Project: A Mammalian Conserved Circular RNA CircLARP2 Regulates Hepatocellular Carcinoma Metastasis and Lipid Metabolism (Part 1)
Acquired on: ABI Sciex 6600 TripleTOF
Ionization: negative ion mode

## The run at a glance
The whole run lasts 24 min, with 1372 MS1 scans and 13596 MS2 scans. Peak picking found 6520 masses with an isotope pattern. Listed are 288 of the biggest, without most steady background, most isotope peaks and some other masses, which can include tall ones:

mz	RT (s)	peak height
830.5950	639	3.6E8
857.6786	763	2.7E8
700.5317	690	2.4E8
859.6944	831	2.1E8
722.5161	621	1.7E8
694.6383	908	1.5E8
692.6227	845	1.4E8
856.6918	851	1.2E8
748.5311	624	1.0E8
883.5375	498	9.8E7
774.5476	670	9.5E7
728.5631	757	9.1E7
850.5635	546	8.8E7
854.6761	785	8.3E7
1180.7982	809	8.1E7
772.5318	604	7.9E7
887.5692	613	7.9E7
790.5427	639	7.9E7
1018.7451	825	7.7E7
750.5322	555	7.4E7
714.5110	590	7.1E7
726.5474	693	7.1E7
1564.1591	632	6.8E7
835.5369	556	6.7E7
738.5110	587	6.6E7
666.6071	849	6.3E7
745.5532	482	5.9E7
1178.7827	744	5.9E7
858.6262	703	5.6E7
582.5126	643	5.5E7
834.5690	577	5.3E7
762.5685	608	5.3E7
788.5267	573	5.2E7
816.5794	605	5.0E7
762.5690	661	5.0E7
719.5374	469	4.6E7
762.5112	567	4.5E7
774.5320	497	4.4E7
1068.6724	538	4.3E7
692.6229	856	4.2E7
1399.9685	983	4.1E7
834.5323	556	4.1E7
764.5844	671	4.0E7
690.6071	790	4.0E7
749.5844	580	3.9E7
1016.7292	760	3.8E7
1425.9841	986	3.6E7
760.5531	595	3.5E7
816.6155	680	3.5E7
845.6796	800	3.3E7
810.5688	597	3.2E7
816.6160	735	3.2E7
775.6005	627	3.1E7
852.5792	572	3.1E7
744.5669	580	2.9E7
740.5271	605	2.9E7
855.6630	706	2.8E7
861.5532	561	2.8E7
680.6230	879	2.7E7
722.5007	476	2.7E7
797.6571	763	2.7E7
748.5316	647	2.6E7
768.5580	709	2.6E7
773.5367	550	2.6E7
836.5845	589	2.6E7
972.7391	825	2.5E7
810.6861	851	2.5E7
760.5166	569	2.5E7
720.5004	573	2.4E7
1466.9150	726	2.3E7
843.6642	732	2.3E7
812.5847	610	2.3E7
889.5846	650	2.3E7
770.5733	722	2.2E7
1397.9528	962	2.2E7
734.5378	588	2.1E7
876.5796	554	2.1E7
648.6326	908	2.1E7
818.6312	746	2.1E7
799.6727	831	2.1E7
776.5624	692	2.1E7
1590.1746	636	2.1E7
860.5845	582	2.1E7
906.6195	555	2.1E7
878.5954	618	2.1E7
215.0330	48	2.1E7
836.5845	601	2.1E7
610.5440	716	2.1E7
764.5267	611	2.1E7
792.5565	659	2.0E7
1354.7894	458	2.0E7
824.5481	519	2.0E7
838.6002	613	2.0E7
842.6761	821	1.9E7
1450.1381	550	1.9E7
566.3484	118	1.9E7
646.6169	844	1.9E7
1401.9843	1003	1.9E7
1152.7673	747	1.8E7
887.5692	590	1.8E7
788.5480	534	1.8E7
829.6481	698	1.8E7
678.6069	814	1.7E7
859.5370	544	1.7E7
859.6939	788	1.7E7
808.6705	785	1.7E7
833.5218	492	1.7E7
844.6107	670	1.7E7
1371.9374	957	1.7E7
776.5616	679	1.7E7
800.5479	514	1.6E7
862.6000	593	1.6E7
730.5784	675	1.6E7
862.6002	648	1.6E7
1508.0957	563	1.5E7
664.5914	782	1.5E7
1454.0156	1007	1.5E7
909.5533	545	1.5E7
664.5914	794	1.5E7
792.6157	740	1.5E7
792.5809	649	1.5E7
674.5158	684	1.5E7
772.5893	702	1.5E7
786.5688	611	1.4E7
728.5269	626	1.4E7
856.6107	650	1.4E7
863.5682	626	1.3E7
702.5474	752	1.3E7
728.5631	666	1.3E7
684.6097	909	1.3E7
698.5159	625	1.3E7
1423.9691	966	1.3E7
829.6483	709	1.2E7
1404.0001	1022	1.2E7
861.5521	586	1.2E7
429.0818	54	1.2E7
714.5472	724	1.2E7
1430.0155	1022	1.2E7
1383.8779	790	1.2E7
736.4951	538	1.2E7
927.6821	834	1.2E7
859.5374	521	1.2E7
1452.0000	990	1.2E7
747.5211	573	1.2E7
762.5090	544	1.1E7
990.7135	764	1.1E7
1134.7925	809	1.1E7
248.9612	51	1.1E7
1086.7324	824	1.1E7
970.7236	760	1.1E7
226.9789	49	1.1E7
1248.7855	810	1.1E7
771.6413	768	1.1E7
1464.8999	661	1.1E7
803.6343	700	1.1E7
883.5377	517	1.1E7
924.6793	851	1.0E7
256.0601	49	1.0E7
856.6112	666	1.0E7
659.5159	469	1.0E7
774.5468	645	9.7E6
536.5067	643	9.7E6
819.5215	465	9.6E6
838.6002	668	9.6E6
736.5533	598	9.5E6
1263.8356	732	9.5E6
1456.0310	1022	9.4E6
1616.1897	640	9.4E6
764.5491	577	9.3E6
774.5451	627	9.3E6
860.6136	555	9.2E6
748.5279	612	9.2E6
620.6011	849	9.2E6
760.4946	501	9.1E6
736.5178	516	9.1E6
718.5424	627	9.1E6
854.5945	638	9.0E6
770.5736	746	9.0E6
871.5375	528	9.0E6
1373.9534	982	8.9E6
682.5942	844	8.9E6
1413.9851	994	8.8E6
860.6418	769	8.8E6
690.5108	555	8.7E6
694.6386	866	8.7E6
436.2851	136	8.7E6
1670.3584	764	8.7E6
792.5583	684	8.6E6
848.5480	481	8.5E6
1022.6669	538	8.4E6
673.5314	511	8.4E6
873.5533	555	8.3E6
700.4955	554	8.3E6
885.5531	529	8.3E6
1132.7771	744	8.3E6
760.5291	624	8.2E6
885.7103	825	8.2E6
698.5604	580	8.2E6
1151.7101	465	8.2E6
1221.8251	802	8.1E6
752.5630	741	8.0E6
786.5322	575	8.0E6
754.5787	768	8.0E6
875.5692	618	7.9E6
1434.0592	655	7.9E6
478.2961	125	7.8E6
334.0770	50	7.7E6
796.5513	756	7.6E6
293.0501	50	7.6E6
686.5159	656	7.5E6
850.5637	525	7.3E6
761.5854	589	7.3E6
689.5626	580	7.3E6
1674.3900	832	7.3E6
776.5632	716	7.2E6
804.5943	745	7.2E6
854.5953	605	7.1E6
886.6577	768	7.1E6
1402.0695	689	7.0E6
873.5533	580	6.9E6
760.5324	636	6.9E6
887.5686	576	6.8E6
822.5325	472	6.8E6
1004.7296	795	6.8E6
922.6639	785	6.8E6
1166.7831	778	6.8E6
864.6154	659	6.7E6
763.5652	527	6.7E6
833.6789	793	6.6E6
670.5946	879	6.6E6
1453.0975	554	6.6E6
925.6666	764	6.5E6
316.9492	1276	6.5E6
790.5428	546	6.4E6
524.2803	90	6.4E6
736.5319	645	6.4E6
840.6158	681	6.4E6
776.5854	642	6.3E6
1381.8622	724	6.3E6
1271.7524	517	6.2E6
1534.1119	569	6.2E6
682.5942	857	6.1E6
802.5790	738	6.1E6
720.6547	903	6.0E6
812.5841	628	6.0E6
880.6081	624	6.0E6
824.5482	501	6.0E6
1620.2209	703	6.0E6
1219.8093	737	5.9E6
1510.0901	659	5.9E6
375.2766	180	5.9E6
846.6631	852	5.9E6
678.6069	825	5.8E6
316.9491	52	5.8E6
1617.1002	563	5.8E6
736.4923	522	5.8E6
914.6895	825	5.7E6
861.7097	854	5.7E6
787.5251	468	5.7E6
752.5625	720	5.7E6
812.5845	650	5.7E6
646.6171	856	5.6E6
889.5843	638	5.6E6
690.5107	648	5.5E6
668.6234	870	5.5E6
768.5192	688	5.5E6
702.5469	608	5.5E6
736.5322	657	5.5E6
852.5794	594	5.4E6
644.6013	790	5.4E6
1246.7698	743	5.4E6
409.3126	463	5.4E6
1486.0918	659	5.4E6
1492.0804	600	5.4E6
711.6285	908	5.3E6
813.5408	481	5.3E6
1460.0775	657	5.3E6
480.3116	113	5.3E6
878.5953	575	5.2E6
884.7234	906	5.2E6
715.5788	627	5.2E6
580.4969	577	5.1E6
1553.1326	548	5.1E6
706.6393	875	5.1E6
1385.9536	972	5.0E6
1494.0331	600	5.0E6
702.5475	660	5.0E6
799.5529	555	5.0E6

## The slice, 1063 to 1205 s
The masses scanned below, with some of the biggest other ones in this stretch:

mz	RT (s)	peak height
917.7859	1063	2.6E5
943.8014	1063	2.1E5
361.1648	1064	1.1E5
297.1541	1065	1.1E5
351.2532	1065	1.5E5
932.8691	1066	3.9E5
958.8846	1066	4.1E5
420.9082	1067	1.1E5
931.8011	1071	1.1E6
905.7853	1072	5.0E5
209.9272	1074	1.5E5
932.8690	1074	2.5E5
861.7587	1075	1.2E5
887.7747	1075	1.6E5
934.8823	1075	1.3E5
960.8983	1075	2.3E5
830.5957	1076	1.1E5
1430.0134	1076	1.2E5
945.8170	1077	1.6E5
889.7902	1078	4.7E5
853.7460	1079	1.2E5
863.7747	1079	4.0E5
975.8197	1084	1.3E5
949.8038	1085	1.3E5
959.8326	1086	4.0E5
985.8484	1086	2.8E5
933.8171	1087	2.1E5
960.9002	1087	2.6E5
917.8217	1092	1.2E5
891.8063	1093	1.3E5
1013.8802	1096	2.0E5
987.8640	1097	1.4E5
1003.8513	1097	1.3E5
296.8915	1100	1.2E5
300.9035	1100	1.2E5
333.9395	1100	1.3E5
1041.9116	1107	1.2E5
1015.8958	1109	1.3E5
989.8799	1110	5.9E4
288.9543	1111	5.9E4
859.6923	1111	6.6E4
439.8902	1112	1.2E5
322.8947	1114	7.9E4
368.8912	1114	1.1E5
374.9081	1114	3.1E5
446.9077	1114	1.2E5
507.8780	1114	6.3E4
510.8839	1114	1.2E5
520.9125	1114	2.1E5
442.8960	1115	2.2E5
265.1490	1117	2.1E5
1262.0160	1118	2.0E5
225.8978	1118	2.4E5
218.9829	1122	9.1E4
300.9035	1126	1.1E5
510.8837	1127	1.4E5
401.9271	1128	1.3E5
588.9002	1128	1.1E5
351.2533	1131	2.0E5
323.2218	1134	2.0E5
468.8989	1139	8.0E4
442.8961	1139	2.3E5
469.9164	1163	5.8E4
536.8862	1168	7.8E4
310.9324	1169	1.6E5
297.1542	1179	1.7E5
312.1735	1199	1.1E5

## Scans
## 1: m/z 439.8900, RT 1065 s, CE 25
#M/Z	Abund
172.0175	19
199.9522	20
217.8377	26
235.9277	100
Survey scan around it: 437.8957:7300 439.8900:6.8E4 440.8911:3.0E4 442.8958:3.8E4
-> Likely inorganic or metal-containing ion.

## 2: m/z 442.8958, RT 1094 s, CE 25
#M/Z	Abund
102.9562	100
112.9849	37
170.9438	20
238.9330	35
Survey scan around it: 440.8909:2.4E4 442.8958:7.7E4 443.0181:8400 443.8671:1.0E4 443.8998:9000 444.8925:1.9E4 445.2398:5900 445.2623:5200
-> Likely inorganic or metal-containing ion.

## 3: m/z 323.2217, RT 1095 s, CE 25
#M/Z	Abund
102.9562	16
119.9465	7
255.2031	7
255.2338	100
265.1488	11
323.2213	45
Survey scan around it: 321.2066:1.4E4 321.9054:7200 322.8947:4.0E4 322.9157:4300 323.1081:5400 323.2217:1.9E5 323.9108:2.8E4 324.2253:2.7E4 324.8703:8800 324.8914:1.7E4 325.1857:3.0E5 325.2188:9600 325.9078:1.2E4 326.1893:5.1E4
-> Best ion formula, uncertain: C17H32NaO4-. This ion alone may not settle the call.
Annotated peaks: 323.2213 = precursor | 255.2338 = C16H31O2- loss of CHNaO2

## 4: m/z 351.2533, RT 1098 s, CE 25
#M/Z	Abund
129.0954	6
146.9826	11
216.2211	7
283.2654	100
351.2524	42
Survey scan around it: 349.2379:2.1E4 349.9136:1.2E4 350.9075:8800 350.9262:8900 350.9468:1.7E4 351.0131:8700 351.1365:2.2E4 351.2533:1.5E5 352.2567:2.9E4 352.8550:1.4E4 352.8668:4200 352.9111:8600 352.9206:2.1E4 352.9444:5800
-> Best ion formula, uncertain: C19H36NaO4-. This ion alone may not settle the call.
Annotated peaks: 351.2524 = precursor | 283.2654 = C18H35O2- loss of CHNaO2

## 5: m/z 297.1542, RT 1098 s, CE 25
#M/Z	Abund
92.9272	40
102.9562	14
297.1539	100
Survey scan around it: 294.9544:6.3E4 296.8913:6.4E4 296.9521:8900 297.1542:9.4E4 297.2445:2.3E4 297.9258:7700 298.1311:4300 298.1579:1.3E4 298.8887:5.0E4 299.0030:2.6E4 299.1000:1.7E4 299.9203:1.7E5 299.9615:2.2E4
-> Likely inorganic or metal-containing ion. A better scan would help confirm this. The spectrum may be mixed.

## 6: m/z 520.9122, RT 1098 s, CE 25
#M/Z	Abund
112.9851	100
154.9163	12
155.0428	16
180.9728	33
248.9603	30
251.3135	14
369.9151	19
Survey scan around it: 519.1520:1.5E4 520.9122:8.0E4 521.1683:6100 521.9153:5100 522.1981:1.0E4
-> Likely inorganic or metal-containing ion.

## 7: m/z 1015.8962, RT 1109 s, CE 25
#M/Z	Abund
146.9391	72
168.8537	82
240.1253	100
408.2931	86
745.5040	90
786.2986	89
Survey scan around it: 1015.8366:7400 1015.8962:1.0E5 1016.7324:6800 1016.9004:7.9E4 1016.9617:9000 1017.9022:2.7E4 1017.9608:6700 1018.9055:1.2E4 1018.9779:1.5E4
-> Best ion formula, uncertain: C64H119O8-. A better scan would help confirm this. Much of the strong signal is not assigned to this ion.

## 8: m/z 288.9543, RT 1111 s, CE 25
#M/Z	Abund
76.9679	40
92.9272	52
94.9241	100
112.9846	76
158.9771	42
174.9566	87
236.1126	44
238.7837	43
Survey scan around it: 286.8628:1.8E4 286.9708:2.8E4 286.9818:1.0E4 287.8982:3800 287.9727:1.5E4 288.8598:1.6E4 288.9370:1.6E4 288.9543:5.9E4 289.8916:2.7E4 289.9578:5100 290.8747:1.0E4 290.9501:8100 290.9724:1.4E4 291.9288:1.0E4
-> Likely inorganic or metal-containing ion.

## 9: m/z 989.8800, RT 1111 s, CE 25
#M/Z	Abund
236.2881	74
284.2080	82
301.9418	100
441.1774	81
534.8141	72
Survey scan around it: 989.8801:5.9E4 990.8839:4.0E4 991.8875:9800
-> Best ion formula, uncertain: C62H117O8-. Much of the strong signal is not assigned to this ion.

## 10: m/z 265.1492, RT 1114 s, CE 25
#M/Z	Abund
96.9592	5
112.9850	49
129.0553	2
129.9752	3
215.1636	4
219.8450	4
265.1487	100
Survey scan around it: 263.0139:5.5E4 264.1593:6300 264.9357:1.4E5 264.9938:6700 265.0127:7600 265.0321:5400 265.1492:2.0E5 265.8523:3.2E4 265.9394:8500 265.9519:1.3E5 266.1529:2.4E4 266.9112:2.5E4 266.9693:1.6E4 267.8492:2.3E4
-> Best ion formula, uncertain: C12H25O4S-.

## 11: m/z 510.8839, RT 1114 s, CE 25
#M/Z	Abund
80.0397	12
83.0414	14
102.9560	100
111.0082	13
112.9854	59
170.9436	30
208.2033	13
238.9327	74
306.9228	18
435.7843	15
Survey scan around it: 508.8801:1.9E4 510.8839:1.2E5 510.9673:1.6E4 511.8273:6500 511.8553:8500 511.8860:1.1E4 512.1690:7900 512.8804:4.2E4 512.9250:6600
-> Likely inorganic or metal-containing ion.

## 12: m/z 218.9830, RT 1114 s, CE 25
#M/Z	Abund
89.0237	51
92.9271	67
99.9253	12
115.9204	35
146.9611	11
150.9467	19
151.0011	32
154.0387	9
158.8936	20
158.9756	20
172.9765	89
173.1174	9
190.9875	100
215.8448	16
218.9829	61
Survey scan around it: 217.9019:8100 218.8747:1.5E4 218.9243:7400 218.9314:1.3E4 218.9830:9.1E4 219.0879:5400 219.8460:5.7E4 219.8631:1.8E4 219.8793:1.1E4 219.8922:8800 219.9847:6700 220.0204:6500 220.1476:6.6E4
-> Likely inorganic or metal-containing ion.

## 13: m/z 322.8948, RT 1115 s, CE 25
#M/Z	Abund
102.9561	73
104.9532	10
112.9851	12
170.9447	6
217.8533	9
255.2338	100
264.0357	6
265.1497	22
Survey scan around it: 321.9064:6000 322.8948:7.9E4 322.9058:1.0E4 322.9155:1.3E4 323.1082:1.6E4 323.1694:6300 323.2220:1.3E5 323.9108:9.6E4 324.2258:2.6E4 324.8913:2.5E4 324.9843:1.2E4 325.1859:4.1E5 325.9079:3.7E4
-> Likely inorganic or metal-containing ion. The spectrum may be mixed.

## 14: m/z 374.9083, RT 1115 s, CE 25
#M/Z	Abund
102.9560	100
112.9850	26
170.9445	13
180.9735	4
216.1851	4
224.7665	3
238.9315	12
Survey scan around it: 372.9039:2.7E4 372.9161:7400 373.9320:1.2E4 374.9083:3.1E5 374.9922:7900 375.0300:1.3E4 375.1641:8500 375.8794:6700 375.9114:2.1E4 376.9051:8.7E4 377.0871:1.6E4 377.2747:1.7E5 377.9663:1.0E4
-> Reads as salt cluster ion (C5H5O10ClNa5-).

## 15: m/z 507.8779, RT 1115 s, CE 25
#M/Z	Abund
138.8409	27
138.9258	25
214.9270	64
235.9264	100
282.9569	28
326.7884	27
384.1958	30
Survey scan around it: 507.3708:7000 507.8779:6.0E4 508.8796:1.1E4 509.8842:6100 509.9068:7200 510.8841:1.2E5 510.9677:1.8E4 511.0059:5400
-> Likely inorganic or metal-containing ion.

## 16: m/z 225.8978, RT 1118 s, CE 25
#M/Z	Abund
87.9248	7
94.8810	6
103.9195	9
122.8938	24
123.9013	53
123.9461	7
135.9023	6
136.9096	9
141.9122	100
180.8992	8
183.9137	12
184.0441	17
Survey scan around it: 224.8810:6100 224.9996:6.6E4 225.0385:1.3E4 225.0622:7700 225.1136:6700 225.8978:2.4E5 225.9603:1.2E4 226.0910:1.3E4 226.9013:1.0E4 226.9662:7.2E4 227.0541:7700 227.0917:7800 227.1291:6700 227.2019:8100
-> Likely inorganic or metal-containing ion.

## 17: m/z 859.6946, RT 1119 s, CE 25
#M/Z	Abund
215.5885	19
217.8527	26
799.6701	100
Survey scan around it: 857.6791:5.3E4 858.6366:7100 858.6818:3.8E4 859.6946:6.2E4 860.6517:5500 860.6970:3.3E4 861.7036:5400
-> Best ion formula, uncertain: C48H96N2O8P-. A better scan would help confirm this.

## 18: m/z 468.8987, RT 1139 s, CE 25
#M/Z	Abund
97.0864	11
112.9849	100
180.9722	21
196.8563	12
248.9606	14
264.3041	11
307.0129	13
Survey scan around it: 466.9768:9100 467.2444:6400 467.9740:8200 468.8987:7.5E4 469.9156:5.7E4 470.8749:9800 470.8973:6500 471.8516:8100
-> Reads as salt cluster ion (C7H3O10F6Na3K-).

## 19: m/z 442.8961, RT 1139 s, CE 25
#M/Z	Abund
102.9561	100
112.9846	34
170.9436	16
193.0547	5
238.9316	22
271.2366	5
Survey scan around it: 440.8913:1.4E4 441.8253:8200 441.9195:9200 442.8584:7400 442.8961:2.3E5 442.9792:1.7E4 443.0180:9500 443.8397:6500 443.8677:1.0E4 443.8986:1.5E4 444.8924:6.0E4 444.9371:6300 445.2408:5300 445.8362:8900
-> Likely inorganic or metal-containing ion.

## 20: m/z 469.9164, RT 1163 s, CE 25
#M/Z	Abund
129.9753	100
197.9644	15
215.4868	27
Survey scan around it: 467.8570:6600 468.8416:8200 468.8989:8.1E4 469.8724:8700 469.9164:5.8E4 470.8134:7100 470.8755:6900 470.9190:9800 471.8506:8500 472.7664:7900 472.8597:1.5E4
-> Reads as salt cluster ion (C6H6NO15Na6-).

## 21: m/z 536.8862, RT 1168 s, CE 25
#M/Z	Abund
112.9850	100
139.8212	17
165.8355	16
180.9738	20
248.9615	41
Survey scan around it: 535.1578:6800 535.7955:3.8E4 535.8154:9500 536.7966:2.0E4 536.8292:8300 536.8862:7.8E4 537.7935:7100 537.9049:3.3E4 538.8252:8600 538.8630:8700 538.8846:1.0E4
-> Likely inorganic or metal-containing ion.

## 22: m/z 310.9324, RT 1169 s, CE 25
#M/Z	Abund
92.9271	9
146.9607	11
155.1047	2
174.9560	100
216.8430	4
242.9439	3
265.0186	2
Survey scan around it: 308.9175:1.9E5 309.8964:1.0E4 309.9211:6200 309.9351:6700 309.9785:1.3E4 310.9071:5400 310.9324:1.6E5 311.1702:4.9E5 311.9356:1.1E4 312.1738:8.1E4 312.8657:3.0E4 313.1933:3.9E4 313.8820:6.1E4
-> Likely inorganic or metal-containing ion. The spectrum may be mixed.

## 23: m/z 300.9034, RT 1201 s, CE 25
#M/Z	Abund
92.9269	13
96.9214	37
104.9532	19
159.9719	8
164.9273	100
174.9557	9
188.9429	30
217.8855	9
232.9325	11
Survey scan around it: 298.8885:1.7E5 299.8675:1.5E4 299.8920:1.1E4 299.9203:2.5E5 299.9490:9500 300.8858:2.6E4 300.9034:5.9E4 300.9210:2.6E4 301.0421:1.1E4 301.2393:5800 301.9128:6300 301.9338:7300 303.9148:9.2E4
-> Likely inorganic or metal-containing ion. The spectrum may be mixed.

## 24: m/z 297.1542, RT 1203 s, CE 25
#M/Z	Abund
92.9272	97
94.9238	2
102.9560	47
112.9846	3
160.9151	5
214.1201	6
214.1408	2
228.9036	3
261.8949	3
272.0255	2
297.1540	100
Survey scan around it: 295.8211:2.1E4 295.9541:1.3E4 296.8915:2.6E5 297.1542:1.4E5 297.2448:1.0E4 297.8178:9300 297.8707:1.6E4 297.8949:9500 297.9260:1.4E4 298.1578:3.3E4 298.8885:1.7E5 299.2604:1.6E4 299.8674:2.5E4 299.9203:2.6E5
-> Likely inorganic or metal-containing ion. The spectrum may be mixed.

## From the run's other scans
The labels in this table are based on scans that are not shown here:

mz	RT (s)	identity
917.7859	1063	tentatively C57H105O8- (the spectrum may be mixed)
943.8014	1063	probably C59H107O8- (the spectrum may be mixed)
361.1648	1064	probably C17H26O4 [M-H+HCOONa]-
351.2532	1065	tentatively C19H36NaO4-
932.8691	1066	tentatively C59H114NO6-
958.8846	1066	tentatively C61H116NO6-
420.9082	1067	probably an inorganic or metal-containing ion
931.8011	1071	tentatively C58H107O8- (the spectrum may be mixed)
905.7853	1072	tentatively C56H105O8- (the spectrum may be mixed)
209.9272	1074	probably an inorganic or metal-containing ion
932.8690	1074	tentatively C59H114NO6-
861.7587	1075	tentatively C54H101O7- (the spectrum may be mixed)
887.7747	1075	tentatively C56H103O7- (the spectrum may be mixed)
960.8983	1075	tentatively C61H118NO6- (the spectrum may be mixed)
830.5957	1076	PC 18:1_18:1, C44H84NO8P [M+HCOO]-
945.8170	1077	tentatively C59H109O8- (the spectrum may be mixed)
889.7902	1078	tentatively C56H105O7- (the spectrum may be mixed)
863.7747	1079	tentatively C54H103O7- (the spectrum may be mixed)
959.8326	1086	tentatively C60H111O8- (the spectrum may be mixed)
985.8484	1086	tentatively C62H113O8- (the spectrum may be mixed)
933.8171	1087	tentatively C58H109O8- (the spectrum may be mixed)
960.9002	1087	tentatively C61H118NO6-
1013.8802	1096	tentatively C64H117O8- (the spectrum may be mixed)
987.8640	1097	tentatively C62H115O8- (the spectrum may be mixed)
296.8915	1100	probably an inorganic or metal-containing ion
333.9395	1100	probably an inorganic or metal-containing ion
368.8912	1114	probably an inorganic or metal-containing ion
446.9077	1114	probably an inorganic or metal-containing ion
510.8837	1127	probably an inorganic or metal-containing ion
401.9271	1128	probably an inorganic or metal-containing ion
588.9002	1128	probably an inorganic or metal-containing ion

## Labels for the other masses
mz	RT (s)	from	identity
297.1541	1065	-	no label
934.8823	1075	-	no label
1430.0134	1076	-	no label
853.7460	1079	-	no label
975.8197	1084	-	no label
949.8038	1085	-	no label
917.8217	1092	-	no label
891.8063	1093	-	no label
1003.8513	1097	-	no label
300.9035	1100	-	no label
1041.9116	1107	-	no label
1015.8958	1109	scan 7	tentatively C64H119O8- (the spectrum may be mixed)
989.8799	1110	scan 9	tentatively C62H117O8- (the spectrum may be mixed)
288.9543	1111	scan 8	probably an inorganic or metal-containing ion
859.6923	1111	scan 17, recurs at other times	tentatively C48H96N2O8P- (perhaps background, or a peak's tail)
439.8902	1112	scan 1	probably an inorganic or metal-containing ion
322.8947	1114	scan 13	probably an inorganic or metal-containing ion
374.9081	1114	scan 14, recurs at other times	probably a salt cluster ion (perhaps background, or a peak's tail)
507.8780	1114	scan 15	probably an inorganic or metal-containing ion
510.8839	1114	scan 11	probably an inorganic or metal-containing ion
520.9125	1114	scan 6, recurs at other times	probably an inorganic or metal-containing ion (perhaps background, or a peak's tail)
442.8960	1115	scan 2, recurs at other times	probably an inorganic or metal-containing ion (perhaps background, or a peak's tail)
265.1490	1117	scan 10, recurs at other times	tentatively C12H25O4S- (perhaps background, or a peak's tail)
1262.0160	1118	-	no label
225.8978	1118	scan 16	probably an inorganic or metal-containing ion
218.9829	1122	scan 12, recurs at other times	probably an inorganic or metal-containing ion (perhaps background, or a peak's tail)
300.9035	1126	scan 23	probably an inorganic or metal-containing ion
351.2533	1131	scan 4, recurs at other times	tentatively C19H36NaO4- (perhaps background, or a peak's tail)
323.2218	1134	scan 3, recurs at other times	tentatively C17H32NaO4- (perhaps background, or a peak's tail)
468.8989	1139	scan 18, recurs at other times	probably a salt cluster ion (perhaps background, or a peak's tail)
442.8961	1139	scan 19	probably an inorganic or metal-containing ion
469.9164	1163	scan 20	probably a salt cluster ion
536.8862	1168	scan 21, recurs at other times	probably an inorganic or metal-containing ion (perhaps background, or a peak's tail)
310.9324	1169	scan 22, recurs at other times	probably an inorganic or metal-containing ion (perhaps background, or a peak's tail)
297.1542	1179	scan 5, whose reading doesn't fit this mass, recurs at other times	no label (perhaps background, or a peak's tail)
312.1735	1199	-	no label